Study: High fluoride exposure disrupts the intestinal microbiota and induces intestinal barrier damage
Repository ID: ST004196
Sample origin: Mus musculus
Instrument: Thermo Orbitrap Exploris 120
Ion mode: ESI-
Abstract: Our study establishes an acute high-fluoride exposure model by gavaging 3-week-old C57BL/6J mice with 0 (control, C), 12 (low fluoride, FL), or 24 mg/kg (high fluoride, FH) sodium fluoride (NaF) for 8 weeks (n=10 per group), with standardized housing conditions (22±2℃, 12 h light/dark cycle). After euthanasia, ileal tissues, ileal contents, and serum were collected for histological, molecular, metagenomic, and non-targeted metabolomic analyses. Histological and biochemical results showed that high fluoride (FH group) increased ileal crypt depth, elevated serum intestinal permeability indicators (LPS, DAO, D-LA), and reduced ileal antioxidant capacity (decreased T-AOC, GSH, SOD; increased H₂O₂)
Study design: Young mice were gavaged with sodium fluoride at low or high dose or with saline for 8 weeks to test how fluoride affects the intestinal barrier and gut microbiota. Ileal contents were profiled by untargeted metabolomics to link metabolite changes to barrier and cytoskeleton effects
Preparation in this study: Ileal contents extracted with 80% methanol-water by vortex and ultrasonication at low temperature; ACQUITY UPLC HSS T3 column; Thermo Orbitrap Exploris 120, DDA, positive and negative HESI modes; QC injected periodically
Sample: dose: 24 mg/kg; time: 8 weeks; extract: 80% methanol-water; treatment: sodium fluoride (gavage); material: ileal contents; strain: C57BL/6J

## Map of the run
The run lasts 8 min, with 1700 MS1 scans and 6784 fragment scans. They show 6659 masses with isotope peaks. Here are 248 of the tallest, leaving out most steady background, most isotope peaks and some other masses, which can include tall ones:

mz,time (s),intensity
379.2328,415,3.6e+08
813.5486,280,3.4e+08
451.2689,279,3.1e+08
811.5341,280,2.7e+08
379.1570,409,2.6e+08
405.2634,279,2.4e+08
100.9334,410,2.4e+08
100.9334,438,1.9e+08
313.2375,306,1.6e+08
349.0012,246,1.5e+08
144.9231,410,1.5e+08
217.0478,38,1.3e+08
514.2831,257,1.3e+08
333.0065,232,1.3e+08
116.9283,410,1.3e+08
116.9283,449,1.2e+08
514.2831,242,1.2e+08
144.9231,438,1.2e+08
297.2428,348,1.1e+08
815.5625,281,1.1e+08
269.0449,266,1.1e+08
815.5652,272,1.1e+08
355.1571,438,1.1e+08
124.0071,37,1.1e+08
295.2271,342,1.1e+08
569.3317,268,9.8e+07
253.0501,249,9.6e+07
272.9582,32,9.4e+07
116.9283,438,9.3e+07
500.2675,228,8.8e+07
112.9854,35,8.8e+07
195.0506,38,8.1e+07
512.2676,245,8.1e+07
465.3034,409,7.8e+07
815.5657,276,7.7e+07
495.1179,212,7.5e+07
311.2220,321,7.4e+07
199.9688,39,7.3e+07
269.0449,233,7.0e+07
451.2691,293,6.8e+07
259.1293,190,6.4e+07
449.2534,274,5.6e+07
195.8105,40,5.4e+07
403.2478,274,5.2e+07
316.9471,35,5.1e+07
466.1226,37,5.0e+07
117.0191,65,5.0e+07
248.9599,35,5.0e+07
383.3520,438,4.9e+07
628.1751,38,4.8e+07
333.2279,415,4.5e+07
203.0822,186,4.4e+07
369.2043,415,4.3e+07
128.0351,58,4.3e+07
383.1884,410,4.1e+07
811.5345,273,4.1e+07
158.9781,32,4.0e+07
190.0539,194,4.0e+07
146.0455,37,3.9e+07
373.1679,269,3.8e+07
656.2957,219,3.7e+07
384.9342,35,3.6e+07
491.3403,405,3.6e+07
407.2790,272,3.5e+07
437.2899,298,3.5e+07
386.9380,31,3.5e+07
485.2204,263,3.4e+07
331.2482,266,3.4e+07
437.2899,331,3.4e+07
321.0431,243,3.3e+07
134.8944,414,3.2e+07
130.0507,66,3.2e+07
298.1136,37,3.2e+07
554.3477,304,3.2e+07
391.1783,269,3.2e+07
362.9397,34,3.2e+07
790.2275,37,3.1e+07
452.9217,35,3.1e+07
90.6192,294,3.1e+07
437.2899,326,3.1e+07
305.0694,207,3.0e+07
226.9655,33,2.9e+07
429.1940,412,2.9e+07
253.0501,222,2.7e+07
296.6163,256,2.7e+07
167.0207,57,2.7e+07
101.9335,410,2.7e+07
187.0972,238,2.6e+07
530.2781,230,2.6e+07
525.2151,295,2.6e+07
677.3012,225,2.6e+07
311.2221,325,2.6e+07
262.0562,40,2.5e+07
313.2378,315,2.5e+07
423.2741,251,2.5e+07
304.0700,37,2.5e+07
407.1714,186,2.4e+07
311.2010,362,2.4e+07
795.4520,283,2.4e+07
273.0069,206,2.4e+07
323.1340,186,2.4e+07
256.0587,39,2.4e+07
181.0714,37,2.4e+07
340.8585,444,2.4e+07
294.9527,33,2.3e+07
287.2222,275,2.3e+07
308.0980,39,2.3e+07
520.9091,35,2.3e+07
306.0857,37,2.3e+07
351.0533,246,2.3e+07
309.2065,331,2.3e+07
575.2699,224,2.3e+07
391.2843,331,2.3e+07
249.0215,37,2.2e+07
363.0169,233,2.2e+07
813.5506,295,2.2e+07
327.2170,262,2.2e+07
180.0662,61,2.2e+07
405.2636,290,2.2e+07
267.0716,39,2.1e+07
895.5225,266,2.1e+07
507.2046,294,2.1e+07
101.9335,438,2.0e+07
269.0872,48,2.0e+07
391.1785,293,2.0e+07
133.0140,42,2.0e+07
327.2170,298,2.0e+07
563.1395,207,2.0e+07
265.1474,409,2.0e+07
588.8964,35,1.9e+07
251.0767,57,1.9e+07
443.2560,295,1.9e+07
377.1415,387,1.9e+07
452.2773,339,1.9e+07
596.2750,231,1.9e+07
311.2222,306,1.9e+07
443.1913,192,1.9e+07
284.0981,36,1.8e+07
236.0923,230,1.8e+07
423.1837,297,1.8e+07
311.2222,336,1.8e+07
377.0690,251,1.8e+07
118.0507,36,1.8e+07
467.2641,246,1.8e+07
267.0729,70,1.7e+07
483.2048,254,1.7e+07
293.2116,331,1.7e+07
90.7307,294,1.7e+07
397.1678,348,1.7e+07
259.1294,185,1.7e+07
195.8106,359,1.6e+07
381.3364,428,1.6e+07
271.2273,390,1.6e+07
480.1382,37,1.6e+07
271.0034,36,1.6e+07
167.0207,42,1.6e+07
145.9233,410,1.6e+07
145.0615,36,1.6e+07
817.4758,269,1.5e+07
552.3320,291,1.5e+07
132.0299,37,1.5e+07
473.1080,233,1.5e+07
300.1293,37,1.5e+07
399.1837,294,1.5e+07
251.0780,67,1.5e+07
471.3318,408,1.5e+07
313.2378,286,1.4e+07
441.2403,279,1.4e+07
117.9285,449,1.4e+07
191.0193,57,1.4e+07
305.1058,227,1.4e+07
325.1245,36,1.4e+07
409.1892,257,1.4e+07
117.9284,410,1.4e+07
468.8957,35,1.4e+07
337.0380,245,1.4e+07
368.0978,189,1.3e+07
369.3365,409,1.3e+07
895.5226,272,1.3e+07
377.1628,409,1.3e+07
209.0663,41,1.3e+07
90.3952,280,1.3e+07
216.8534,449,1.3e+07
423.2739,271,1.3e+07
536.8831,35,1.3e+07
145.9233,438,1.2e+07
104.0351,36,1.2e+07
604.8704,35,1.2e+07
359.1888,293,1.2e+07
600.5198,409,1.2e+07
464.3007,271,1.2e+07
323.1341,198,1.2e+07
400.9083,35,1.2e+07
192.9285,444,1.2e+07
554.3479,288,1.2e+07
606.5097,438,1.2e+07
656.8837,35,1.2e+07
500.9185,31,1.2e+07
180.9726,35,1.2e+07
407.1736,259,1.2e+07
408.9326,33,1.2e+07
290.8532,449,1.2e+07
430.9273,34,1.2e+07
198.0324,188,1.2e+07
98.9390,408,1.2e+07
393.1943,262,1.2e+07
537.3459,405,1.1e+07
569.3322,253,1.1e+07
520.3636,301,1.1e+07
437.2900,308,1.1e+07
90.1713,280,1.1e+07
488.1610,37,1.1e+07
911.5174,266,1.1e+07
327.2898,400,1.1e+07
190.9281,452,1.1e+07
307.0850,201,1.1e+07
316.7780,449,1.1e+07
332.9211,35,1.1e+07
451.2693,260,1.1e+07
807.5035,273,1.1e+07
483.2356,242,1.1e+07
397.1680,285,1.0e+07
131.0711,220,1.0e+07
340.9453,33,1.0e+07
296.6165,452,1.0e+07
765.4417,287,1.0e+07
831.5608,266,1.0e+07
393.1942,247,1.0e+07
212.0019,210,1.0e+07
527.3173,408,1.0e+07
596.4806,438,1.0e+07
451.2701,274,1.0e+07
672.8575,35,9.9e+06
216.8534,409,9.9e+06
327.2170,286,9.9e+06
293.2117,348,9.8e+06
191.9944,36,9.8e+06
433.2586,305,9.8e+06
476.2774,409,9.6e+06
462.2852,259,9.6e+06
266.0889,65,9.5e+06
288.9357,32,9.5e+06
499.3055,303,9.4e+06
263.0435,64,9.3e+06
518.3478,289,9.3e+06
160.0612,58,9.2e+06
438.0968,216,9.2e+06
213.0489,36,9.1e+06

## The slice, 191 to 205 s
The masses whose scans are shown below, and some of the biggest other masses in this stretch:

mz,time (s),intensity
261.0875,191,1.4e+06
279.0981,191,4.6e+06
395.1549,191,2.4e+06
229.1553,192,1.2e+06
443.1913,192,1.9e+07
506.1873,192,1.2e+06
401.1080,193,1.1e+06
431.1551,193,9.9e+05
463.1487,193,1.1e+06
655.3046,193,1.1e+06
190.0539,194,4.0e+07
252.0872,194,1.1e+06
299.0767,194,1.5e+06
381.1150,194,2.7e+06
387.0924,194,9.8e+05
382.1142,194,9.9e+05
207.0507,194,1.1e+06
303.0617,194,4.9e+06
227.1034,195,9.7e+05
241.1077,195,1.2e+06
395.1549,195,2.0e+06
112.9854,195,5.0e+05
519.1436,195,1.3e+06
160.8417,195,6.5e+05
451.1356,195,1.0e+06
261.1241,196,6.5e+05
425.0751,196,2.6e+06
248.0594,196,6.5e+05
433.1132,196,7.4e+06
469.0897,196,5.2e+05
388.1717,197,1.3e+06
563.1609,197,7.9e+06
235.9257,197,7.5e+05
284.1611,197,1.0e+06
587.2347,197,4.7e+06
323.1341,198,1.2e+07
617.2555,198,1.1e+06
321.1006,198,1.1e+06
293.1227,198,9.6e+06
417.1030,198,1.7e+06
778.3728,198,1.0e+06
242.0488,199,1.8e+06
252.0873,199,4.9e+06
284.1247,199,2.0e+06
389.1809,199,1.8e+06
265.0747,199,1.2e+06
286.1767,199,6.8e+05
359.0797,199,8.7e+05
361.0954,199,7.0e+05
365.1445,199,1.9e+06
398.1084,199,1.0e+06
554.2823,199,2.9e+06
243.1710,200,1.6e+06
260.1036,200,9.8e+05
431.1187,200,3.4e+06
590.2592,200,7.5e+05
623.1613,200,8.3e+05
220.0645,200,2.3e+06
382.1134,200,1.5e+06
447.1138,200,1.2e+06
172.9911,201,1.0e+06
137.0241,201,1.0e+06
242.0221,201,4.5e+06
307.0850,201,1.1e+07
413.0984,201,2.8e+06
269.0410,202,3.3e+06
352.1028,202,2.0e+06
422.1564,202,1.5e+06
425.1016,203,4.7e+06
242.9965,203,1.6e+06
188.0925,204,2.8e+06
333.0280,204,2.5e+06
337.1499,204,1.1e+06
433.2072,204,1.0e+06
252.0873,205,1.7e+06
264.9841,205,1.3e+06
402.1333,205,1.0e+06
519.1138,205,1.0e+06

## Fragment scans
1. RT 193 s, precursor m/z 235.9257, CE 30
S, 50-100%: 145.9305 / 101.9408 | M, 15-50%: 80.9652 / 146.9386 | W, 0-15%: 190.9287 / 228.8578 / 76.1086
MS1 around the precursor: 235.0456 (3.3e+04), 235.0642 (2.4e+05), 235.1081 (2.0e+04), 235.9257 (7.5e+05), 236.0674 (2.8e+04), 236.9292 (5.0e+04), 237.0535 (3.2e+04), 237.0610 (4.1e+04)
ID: Likely inorganic or metal-containing ion. A better scan would help confirm this. Confidence 0.78.

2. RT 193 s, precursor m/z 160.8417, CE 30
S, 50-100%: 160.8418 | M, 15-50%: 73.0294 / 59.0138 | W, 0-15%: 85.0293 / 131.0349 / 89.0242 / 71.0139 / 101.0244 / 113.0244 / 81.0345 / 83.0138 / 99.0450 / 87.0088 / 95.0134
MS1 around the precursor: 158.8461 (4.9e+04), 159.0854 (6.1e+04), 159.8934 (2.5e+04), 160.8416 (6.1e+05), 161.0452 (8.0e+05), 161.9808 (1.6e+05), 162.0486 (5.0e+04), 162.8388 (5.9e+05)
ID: No formula scored well. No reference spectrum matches. The spectrum may be mixed.

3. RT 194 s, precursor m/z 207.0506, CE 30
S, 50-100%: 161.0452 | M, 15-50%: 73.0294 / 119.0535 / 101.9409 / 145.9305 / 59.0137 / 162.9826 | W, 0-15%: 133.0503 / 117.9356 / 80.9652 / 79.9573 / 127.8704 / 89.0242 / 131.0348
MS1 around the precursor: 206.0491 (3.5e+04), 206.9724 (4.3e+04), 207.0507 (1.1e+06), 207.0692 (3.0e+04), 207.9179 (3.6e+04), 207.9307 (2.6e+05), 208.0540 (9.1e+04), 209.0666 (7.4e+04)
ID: Composition C7H11O7-; not identified further. Confidence 1.00.
Fragment ions:
m/z 161.0452 C6H9O5- loss of CH2O2
m/z 133.0503 C5H9O4- loss of C2H2O3
m/z 131.0348 C5H7O4- loss of C2H4O3
m/z 89.0242 C3H5O3- loss of C4H6O4
m/z 73.0294 C3H5O2- loss of C4H6O5
m/z 59.0137 C2H3O2- loss of C5H8O5

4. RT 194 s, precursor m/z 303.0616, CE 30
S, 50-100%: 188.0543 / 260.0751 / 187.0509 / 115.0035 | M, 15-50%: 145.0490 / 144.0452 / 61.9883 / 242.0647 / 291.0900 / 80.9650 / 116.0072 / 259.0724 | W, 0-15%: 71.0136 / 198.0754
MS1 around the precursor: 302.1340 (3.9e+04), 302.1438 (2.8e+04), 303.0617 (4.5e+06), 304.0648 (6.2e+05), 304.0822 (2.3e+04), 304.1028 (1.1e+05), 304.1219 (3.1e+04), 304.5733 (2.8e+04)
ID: Composition C14H11N2O6-; not identified further. A better scan would help confirm this. Some main peaks are unassigned, so the spectrum may be mixed.

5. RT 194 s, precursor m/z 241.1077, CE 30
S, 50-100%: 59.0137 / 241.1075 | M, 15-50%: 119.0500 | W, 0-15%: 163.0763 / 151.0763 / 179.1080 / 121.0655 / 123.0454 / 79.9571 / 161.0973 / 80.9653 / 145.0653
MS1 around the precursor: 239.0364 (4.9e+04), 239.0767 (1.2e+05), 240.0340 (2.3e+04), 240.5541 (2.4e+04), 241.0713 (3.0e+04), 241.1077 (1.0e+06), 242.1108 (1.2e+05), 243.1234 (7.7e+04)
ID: Composition C12H17O5-; not identified further. Confidence 0.99.
Fragment ions:
m/z 241.1075 C12H17O5- (precursor)
m/z 179.1080 C11H15O2- loss of CH2O3
m/z 163.0763 C10H11O2- loss of C2H6O3
m/z 151.0763 C9H11O2- loss of C3H6O3
m/z 119.0500 C8H7O- loss of C4H10O4
m/z 59.0137 C2H3O2- loss of C10H14O3

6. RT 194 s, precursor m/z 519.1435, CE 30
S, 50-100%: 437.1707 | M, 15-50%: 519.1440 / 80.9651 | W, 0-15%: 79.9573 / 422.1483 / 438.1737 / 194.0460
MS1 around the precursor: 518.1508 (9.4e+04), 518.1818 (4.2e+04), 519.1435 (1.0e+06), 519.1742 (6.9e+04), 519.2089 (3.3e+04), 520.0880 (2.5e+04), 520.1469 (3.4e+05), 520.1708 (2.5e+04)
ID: Candidate ion formulas, none certain: C24H27N2O9S-, score 0.82. Top candidate: [M-H]- of C24H28N2O9S. Under C24H27N2O9S-: fragments: 437.1707 C24H25N2O6-, 80.9651 HO3S-. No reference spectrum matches.

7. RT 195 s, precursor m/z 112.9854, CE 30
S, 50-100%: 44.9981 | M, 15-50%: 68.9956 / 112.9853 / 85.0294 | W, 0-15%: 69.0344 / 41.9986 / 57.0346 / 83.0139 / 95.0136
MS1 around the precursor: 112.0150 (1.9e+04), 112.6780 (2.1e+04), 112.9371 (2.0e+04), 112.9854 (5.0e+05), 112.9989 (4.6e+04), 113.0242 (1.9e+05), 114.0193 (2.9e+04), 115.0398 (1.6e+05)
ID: Ion C2F3O2-, likely [M-H]- of C2HF3O2; structure open. Some main peaks are unassigned, so the spectrum may be mixed.

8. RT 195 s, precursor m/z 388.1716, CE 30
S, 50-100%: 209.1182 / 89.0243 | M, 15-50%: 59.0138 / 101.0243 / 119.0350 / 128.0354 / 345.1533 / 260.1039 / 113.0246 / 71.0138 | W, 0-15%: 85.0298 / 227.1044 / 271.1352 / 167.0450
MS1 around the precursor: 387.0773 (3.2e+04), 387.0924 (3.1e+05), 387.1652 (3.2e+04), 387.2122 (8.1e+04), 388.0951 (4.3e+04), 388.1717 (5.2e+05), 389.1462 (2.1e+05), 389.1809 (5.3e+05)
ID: Composition C16H26N3O8-; not identified further. A better scan would help confirm this. Confidence 0.97.
Fragment ions:
m/z 345.1533 C14H23N3O7-•
m/z 260.1039 C13H14N3O3-
m/z 209.1182 C12H17O3- loss of C4H9N3O5
m/z 167.0450 C7H7N2O3-
m/z 128.0354 C5H6NO3-
m/z 119.0350 C4H7O4-
m/z 113.0246 C5H5O3-
m/z 101.0243 C4H5O3-
m/z 89.0243 C3H5O3-
m/z 85.0298 C4H5O2-
m/z 71.0138 C3H3O2-
m/z 59.0138 C2H3O2-

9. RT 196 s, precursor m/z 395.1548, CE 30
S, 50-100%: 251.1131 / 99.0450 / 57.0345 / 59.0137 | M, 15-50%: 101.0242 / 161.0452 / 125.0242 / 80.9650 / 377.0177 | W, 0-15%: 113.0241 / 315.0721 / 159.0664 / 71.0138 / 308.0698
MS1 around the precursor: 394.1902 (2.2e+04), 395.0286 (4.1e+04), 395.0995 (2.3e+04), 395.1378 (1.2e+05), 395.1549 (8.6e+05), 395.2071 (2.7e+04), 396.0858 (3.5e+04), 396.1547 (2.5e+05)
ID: Composition C16H27O11-; not identified further. Confidence 1.00.
Fragment ions:
m/z 315.0721 C13H15O9-
m/z 251.1131 C10H19O7- loss of C6H8O4
m/z 161.0452 C6H9O5-
m/z 125.0242 C6H5O3-
m/z 113.0241 C5H5O3-
m/z 101.0242 C4H5O3-
m/z 99.0450 C5H7O2-
m/z 59.0137 C2H3O2-
m/z 57.0345 C3H5O-

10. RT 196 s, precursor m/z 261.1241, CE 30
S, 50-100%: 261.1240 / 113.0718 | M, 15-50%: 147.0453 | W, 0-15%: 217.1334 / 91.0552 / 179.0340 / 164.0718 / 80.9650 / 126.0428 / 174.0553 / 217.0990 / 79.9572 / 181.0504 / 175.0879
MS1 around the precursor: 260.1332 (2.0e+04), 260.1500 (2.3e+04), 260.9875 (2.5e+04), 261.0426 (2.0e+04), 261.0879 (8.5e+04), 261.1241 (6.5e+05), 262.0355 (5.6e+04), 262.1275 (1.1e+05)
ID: Composition C14H17N2O3-; not identified further. Confidence 1.00.
Fragment ions:
m/z 261.1240 C14H17N2O3- (precursor)
m/z 217.1334 C13H17N2O- loss of CO2
m/z 175.0879 C10H11N2O- loss of C4H6O2
m/z 174.0553 C10H8NO2- loss of C4H9NO
m/z 164.0718 C9H10NO2- loss of C5H7NO
m/z 147.0453 C9H7O2- loss of C5H10N2O
m/z 113.0718 C5H9N2O- loss of C9H8O2
m/z 91.0552 C7H7- loss of C7H10N2O3

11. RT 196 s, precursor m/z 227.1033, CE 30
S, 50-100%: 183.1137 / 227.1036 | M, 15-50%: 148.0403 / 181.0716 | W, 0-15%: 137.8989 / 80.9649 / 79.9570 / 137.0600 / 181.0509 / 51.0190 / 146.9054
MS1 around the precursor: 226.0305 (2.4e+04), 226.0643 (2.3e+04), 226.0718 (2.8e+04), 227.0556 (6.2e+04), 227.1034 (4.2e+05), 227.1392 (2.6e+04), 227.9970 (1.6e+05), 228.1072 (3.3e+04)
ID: Ion C10H15N2O4-, likely [M-H]- of C10H16N2O4; structure open. Confidence 0.85.
Fragment ions:
m/z 227.1036 C10H15N2O4- (precursor)
m/z 183.1137 C9H15N2O2- loss of CO2
m/z 181.0509 C9H9O4- loss of CH6N2
m/z 148.0403 C8H6NO2-
m/z 137.0600 C8H9O2- loss of C2H6N2O2

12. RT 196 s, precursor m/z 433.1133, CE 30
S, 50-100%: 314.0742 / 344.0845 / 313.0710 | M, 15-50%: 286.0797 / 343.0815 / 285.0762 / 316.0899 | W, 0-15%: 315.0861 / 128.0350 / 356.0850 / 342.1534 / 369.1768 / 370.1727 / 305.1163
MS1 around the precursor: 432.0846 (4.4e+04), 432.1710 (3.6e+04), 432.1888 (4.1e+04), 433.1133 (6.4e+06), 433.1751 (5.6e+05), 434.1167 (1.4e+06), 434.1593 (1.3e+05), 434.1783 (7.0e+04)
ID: Ion C21H21O10-, likely [M-H]- of C21H22O10; structure open. Some main peaks are unassigned, so the spectrum may be mixed.

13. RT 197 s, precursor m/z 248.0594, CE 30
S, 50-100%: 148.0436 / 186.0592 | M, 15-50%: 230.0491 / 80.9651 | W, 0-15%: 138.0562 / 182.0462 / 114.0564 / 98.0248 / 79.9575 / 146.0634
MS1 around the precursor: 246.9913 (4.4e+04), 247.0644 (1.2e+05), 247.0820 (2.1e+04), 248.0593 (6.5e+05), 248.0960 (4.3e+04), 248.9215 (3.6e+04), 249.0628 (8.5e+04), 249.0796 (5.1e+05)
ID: [M-H]- of C9H15NO5S; best candidate, uncertain: N-succinyl methionine, CSCCC(NC(=O)CCC(=O)O)C(=O)O. Confidence 0.65. Likely class: Carboxylic acids and derivatives.
Fragment ions:
m/z 230.0491 C9H12NO4S- loss of H2O
m/z 186.0592 C8H12NO2S- loss of CH2O3
m/z 182.0462 C8H8NO4-
m/z 148.0436 C5H10NO2S- loss of C4H4O3
m/z 146.0634 C6H12NOS- loss of C3H2O4
m/z 138.0562 C7H8NO2- loss of C2H6O3S
m/z 114.0564 C5H8NO2- loss of C4H6O3S
m/z 98.0248 C4H4NO2- loss of C5H10O3S
m/z 80.9651 HO3S- loss of C9H13NO2
Possible structures for C9H15NO5S [M-H]- (probability):
N-succinyl methionine, CSCCC(NC(=O)CCC(=O)O)C(=O)O (65%)
something else (35%)

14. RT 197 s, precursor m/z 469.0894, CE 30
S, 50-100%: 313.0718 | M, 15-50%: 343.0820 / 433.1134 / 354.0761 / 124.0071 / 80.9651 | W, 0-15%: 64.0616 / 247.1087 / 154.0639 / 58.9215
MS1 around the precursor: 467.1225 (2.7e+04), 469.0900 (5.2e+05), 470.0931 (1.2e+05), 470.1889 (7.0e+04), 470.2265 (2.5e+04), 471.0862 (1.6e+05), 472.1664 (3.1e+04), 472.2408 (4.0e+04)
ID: Elutes with scan 12, and together they fit one molecule, C21H22O10, as [M-H]- there and [M+Cl]- here. [M+Cl]- of C21H22O10; a weak lead is Hemiphloin, O=C1CC(c2ccc(O)cc2)Oc2cc(O)c(C3OC(CO)C(O)C(O)C3O)c(O)c21 or something close to it. Confidence 0.69.
Fragment ions:
m/z 433.1134 C21H21O10- loss of HCl
m/z 343.0820 C18H15O7- loss of C3H7ClO3
m/z 313.0718 C17H13O6- loss of C4H9ClO4
m/z 154.0639 C8H10O3-•
Possible structures for C21H22O10 [M+Cl]- (probability):
Hemiphloin, O=C1CC(c2ccc(O)cc2)Oc2cc(O)c(C3OC(CO)C(O)C(O)C3O)c(O)c21 (37%)
8-C-Glucosylnaringenin, O=C1CC(c2ccc(O)cc2)Oc2c1c(O)cc(O)c2C1OC(CO)C(O)C(O)C1O (12%)
O=C1c2c(O)cc(O)c(C3OC(CO)C(O)C(O)C3O)c2OCC1c1ccc(O)cc1 (5%)
something else (46%)

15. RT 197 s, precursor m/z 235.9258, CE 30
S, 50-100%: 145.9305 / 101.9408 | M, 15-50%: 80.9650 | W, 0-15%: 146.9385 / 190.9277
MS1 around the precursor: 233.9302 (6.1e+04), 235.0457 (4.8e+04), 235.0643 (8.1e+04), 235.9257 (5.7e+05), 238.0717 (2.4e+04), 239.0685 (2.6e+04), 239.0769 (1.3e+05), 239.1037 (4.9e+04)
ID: Likely inorganic or metal-containing ion. Confidence 0.80.

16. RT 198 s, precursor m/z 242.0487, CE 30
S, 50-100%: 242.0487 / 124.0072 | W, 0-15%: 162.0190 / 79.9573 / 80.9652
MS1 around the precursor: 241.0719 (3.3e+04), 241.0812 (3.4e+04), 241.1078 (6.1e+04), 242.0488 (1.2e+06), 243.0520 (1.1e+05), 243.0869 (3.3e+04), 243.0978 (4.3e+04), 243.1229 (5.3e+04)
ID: Likely phenylacetyltaurine, O=C(Cc1ccccc1)NCCS(=O)(=O)O (C10H13NO4S, [M-H]-). Confidence 0.74.
Fragment ions:
m/z 242.0487 C10H12NO4S- (precursor)
m/z 124.0072 C2H6NO3S- taurine
Possible structures for C10H13NO4S [M-H]- (probability):
phenylacetyltaurine, O=C(Cc1ccccc1)NCCS(=O)(=O)O (74%)
something else (26%)

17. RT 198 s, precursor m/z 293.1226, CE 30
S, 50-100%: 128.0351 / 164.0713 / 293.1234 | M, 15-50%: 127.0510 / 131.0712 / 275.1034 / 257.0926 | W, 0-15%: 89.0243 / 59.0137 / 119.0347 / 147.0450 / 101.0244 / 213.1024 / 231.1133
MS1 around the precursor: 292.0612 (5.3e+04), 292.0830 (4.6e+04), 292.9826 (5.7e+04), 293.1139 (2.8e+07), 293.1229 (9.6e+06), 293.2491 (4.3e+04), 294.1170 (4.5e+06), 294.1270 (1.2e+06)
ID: Composition C12H21O8-; not identified further. A better scan would help confirm this. Some main peaks are unassigned, so the spectrum may be mixed. The spectrum may be mixed.

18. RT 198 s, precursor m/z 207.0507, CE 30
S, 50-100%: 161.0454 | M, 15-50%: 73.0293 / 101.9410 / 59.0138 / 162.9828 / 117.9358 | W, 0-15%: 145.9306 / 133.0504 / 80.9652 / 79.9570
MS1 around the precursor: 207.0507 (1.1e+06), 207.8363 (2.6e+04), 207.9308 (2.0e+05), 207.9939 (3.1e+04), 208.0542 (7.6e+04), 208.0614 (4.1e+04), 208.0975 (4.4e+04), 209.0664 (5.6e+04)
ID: Composition C7H11O7-; not identified further. Confidence 1.00.
Fragment ions:
m/z 161.0454 C6H9O5- loss of CH2O2
m/z 133.0504 C5H9O4- loss of C2H2O3
m/z 73.0293 C3H5O2- loss of C4H6O5
m/z 59.0138 C2H3O2- loss of C5H8O5

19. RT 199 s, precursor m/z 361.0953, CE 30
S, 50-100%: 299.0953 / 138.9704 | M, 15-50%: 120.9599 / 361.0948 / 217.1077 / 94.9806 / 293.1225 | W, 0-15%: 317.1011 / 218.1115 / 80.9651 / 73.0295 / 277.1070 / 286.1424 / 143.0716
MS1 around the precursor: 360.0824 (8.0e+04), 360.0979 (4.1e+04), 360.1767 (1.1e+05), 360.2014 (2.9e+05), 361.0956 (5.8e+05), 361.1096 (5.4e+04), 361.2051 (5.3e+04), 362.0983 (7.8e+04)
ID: Fragments with one fitting formula: 73.0295 C3H5O2-. Candidate ion formulas, none certain: C15H21O8S-, score 0.23. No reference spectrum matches.

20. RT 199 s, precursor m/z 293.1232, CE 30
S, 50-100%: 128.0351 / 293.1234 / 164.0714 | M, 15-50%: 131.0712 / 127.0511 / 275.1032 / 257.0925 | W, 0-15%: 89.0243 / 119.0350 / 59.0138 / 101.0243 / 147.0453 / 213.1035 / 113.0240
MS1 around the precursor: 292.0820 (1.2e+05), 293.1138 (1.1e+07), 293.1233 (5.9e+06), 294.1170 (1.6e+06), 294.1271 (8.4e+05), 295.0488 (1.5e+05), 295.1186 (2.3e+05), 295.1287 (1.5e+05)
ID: Composition C12H21O8-; not identified further. A better scan would help confirm this. Some main peaks are unassigned, so the spectrum may be mixed. The spectrum may be mixed.

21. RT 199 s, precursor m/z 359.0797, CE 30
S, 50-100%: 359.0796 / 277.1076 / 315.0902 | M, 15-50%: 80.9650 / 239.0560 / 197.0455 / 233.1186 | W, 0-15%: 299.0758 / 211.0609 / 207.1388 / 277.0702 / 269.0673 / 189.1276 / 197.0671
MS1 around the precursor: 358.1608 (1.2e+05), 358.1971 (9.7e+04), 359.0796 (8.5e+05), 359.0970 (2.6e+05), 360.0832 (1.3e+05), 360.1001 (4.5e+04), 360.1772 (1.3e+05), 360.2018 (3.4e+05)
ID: Ion C15H19O8S-, likely [M-H]- of C15H20O8S; structure open. Confidence 0.86.
Fragment ions:
m/z 359.0796 C15H19O8S- (precursor)
m/z 315.0902 C14H19O6S- loss of CO2
m/z 299.0758 C13H15O8- loss of C2H4S
m/z 277.1076 C15H17O5- loss of H2O3S
m/z 239.0560 C11H11O6- loss of C4H8O2S
m/z 233.1186 C14H17O3- loss of CH2O5S
m/z 211.0609 C10H11O5- loss of C5H8O3S
m/z 207.1388 C13H19O2- loss of C2O6S
m/z 197.0671 C6H13O7- loss of C9H6OS
m/z 197.0455 C9H9O5- loss of C6H10O3S
m/z 189.1276 C13H17O- loss of C2H2O7S
m/z 80.9650 HO3S-

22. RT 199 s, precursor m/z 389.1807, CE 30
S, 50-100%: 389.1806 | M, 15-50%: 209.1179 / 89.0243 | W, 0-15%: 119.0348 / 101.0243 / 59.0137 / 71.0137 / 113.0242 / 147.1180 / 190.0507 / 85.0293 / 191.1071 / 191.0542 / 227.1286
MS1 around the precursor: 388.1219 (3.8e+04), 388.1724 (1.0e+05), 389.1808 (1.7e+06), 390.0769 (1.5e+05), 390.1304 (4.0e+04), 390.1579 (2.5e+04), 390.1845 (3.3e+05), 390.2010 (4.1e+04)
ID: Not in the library, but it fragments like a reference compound (CC(C)=CCc1cc(OC2OC(CO)C(O)C(O)C2O)cc(CC=C(C)C)c1C(O)C(=O)O) offset by -76.0313 = -C6H4. 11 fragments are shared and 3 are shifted. Ion C18H29O9-, neutral C18H30O9. Treat the relationship as a lead only.
Fragment ions:
m/z 389.1806 C18H29O9- (precursor)
m/z 227.1286 C12H19O4- loss of C6H10O5
m/z 209.1179 C12H17O3- loss of C6H12O6
m/z 119.0348 C4H7O4-
m/z 113.0242 C5H5O3-
m/z 101.0243 C4H5O3-
m/z 89.0243 C3H5O3-
m/z 85.0293 C4H5O2-
m/z 71.0137 C3H3O2-
m/z 59.0137 C2H3O2-

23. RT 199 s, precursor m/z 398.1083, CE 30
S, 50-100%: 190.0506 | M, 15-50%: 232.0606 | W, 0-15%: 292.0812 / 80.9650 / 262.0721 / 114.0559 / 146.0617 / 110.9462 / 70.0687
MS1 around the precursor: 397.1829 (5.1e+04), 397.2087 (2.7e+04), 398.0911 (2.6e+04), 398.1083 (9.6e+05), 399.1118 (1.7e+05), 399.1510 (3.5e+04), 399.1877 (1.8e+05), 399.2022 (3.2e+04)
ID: Ion formula probably C17H20NO10-. Confidence 0.71.
Fragment ions:
m/z 292.0812 C14H14NO6- loss of C3H6O4
m/z 262.0721 C13H12NO5- loss of C4H8O5
m/z 232.0606 C12H10NO4- loss of C5H10O6
m/z 190.0506 C10H8NO3-
m/z 146.0617 C9H8NO-
m/z 114.0559 C5H8NO2-

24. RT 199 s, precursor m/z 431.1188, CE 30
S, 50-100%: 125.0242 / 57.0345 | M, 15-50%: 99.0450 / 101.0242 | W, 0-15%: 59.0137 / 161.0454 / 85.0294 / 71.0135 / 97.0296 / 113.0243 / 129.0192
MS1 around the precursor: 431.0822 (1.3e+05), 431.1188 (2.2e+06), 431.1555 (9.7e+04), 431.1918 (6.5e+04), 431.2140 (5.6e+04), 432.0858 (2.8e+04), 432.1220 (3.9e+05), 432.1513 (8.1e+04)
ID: Level 2: Licoagroside B | C18H24O12 | [M-H]- | Cc1occc(=O)c1OC1OC(COC(=O)CC(C)(O)CC(=O)O)C(O)C(O)C1O Regioisomers cannot be ruled out by MS2.
Fragment ions:
m/z 161.0454 C6H9O5-
m/z 125.0242 C6H5O3-
m/z 113.0243 C5H5O3-
m/z 101.0242 C4H5O3-
m/z 99.0450 C5H7O2-
m/z 97.0296 C5H5O2-
m/z 71.0135 C3H3O2-
m/z 59.0137 C2H3O2-
m/z 57.0345 C3H5O-

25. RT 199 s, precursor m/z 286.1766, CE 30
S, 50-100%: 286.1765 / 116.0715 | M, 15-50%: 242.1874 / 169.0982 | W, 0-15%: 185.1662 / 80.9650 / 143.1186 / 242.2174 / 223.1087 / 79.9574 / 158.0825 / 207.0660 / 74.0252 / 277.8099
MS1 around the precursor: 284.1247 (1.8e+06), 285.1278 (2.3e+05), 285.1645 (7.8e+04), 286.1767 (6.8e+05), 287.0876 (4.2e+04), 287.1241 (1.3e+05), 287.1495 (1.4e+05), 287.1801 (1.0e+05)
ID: Composition C13H24N3O4-; not identified further. Confidence 1.00. Likely class: Polypeptides.
Fragment ions:
m/z 286.1765 C13H24N3O4- (precursor)
m/z 242.1874 C12H24N3O2- loss of CO2
m/z 223.1087 C11H15N2O3-
m/z 185.1662 C10H21N2O- loss of C3H3NO3
m/z 169.0982 C8H13N2O2- loss of C5H11NO2
m/z 143.1186 C7H15N2O- loss of C6H9NO3
m/z 116.0715 C5H10NO2- loss of C8H14N2O2

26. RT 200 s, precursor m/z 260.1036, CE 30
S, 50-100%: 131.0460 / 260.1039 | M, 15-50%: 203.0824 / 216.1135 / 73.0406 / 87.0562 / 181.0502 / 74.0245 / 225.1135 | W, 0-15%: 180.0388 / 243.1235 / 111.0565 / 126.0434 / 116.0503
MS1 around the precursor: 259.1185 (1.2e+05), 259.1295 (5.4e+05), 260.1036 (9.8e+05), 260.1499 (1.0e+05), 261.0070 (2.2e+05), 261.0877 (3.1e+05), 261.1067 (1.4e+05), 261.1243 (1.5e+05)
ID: Composition C13H14N3O3-; not identified further. Confidence 1.00. Likely class: Carboxylic acids and derivatives.
Fragment ions:
m/z 260.1039 C13H14N3O3- (precursor)
m/z 216.1135 C12H14N3O- loss of CO2
m/z 203.0824 C11H11N2O2- loss of C2H3NO
m/z 131.0460 C4H7N2O3- loss of C9H7N
m/z 116.0503 C8H6N- loss of C5H8N2O3
m/z 111.0565 C5H7N2O- loss of C8H7NO2
m/z 87.0562 C3H7N2O- loss of C10H7NO2
m/z 74.0245 C2H4NO2- loss of C11H10N2O
m/z 73.0406 C2H5N2O- loss of C11H9NO2

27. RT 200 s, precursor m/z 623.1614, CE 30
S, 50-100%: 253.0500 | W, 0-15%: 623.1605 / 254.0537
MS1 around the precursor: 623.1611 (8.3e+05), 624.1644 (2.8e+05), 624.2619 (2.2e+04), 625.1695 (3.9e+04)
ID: [M+HCOO]- of C27H30O14; a weak lead is Chrysin 7-O-beta-gentiobioside, O=c1cc(-c2ccccc2)oc2cc(OC3OC(COC4OC(CO)C(O)C(O)C4O)C(O)C(O)C3O)cc(O)c12 or something close to it. Confidence 0.54.
Fragment ions:
m/z 623.1605 C28H31O16- (precursor)
m/z 253.0500 C15H9O4-
Possible structures for C27H30O14 [M+HCOO]- (probability):
Chrysin 7-O-beta-gentiobioside, O=c1cc(-c2ccccc2)oc2cc(OC3OC(COC4OC(CO)C(O)C(O)C4O)C(O)C(O)C3O)cc(O)c12 (16%)
something else (84%)

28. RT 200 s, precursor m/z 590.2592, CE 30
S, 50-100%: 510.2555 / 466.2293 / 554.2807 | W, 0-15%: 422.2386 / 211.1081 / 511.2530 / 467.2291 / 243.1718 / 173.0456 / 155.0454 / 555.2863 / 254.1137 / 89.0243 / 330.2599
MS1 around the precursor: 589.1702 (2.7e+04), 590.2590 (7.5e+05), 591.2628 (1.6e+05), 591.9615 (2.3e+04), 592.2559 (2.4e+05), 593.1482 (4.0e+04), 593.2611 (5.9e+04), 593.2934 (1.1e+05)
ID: Ion C25H41ClN5O9-, likely [M+Cl]- of C25H41N5O9; structure open. Another ion of the same compound would help confirm this. Confidence 0.90.
Fragment ions:
m/z 554.2807 C25H40N5O9- loss of HCl
m/z 510.2555 C23H36N5O8- loss of C2H5ClO
m/z 466.2293 C21H32N5O7- loss of C4H9ClO2
m/z 422.2386 C19H36NO9- loss of C6H5ClN4
m/z 243.1718 C12H23N2O3-
m/z 211.1081 C10H15N2O3-

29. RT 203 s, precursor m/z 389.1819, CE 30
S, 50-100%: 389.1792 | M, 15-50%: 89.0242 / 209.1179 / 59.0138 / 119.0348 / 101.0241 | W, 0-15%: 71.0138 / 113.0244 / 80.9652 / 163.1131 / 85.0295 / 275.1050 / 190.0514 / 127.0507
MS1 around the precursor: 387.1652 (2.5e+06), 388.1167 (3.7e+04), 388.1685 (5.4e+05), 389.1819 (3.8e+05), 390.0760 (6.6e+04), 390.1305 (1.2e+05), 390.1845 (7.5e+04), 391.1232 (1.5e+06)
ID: Ion C18H29O9-, likely [M-H]- of C18H30O9; structure open. Confidence 0.96. Likely class: Fatty Acyls.
Fragment ions:
m/z 389.1792 C18H29O9- (precursor)
m/z 209.1179 C12H17O3- loss of C6H12O6
m/z 163.1131 C11H15O-
m/z 119.0348 C4H7O4-
m/z 113.0244 C5H5O3-
m/z 101.0241 C4H5O3-
m/z 89.0242 C3H5O3-
m/z 85.0295 C4H5O2-
m/z 71.0138 C3H3O2-
m/z 59.0138 C2H3O2-

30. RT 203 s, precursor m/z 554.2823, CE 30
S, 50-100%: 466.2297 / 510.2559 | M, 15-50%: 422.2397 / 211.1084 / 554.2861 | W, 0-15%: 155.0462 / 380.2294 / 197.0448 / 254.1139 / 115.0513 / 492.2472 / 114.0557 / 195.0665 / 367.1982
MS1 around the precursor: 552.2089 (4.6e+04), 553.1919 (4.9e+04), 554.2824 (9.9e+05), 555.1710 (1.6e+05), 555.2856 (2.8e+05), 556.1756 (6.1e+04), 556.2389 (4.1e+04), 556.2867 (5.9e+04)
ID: Appears at about the same time as scan 28, and together they fit one molecule, C25H41N5O9, as [M+Cl]- there and [M-H]- here. That would make the ion C25H40N5O9-.
Fragment ions:
m/z 554.2861 C25H40N5O9- (precursor)
m/z 510.2559 C23H36N5O8- loss of C2H4O
m/z 466.2297 C21H32N5O7- loss of C4H8O2
m/z 422.2397 C20H32N5O5- loss of C5H8O4
m/z 380.2294 C18H30N5O4- loss of C7H10O5
m/z 254.1139 C11H16N3O4-
m/z 211.1084 C10H15N2O3-
m/z 197.0448 C9H9O5-
m/z 155.0462 C6H7N2O3-
m/z 115.0513 C4H7N2O2-
Possible structures for C25H41N5O9 [M-H]- (probability):
CC(=O)NC(C(=O)NC(C(=O)NC(C(=O)N1CCCC1C(=O)N1CCCC1C(=O)O)C(C)C)C(C)O)C(C)O (in silico) (20%)
something else (80%)

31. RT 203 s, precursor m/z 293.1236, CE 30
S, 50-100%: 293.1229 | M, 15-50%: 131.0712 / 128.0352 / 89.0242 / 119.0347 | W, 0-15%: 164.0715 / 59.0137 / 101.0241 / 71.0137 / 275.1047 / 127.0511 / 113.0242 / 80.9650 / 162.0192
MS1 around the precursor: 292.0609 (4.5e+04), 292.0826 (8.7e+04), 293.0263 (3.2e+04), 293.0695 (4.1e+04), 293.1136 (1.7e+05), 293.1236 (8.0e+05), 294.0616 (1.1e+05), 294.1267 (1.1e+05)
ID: Ion C12H21O8-, likely [M-H]- of C12H22O8; structure open. Confidence 0.97.
Fragment ions:
m/z 293.1229 C12H21O8- (precursor)
m/z 131.0712 C6H11O3- loss of C6H10O5
m/z 119.0347 C4H7O4- loss of C8H14O4
m/z 113.0242 C5H5O3- loss of C7H16O5
m/z 101.0241 C4H5O3- loss of C8H16O5
m/z 89.0242 C3H5O3-
m/z 71.0137 C3H3O2-
m/z 59.0137 C2H3O2-

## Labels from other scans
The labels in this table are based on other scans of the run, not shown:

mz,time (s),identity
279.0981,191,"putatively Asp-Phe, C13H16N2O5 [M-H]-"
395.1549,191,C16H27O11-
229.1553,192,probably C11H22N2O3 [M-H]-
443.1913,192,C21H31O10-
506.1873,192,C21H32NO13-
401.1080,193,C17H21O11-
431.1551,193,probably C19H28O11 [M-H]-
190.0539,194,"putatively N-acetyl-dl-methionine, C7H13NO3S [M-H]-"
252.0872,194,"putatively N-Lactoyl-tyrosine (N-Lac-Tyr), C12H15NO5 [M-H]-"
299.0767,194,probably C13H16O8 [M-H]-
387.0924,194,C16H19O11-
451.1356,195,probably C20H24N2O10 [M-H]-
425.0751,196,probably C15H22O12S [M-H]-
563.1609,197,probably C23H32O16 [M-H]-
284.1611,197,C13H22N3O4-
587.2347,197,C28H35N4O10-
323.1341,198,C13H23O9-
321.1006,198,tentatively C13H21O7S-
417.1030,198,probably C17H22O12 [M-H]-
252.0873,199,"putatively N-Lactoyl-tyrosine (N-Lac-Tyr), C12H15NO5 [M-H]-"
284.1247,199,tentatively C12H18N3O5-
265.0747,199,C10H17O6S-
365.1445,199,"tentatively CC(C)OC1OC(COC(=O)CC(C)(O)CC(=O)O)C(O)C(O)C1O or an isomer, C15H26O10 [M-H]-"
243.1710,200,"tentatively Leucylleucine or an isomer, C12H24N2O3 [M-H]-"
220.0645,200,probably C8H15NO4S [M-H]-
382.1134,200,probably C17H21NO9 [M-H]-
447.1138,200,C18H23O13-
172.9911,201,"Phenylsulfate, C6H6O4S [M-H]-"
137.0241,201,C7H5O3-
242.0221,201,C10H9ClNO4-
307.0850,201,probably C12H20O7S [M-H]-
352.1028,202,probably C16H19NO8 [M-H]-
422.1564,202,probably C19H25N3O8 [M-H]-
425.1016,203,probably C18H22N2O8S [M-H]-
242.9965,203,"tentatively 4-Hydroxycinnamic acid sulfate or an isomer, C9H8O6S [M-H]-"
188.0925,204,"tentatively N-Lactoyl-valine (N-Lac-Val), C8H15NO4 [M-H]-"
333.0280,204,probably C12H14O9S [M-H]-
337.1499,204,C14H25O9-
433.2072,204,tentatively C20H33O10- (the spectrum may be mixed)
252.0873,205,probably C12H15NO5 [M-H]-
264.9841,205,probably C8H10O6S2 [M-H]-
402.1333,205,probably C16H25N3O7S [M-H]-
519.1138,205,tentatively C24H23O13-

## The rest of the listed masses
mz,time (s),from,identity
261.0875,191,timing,probably [M-H-H2O]- of the molecule that gives 279.0981 (putatively Asp-Phe)
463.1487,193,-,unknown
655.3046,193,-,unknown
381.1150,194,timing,probably [2M-H]- of the molecule that gives 190.0539 (putatively N-acetyl-dl-methionine)
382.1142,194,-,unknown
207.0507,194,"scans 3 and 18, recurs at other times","C7H11O7- (perhaps background, or a peak's tail)"
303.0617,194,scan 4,probably C14H11N2O6- (the spectrum may be mixed)
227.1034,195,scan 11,probably C10H16N2O4 [M-H]-
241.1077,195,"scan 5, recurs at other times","C12H17O5- (perhaps background, or a peak's tail)"
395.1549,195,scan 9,C16H27O11-
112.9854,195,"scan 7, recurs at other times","probably C2HF3O2 [M-H]- (the spectrum may be mixed) (perhaps background, or a peak's tail)"
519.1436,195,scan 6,unknown
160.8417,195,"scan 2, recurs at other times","unknown (perhaps background, or a peak's tail)"
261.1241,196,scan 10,C14H17N2O3-
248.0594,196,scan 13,"tentatively N-succinyl methionine, C9H15NO5S [M-H]-"
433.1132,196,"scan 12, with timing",probably [M-H]- of the molecule that gives 469.0897 (tentatively Hemiphloin or an isomer)
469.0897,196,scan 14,"tentatively Hemiphloin or an isomer, C21H22O10 [M+Cl]-"
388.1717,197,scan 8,probably C16H26N3O8-
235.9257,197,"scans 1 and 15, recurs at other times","probably an inorganic or metal-containing ion (perhaps background, or a peak's tail)"
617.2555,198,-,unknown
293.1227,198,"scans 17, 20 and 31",probably C12H22O8 [M-H]-
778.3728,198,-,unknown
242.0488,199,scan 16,"likely phenylacetyltaurine, C10H13NO4S [M-H]-"
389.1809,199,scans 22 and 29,probably C18H30O9 [M-H]-
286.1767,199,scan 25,C13H24N3O4-
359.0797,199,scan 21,probably C15H20O8S [M-H]-
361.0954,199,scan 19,unknown
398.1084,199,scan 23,tentatively C17H20NO10-
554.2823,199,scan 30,probably C25H41N5O9 [M-H]-
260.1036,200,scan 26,C13H14N3O3-
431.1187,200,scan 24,"putatively Licoagroside B or an isomer, C18H24O12 [M-H]-"
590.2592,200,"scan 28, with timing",probably [M+Cl]- of the molecule that gives 554.2823 (C25H41N5O9)
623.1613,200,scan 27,"tentatively Chrysin 7-O-beta-gentiobioside or an isomer, C27H30O14 [M+HCOO]-"
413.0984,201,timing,probably [2M-H]- of the molecule that gives 242.0221 (C10H9NO4)
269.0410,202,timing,probably [M+NO3]- of the molecule that gives 242.0221 (C10H9NO4)

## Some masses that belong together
- At 191 s, 2 masses probably come from one molecule, putatively Asp-Phe (C13H16N2O5): 279.0981 [M-H]- and 261.0875 [M-H-H2O]-.
- At 194 s, 2 masses probably come from one molecule, putatively N-acetyl-dl-methionine (C7H13NO3S): 190.0539 [M-H]- and 381.1150 [2M-H]-.
- At 196 s, 2 masses probably come from one molecule, tentatively Hemiphloin or an isomer (C21H22O10): 469.0897 [M+Cl]- and 433.1132 [M-H]-.
- At 199 s, 2 masses probably come from one molecule, C25H41N5O9: 554.2823 [M-H]- and 590.2592 [M+Cl]-.
- At 201 s, 3 masses probably come from one molecule, C10H9NO4: 242.0221 [M+Cl]-, 269.0410 [M+NO3]- and 413.0984 [2M-H]-.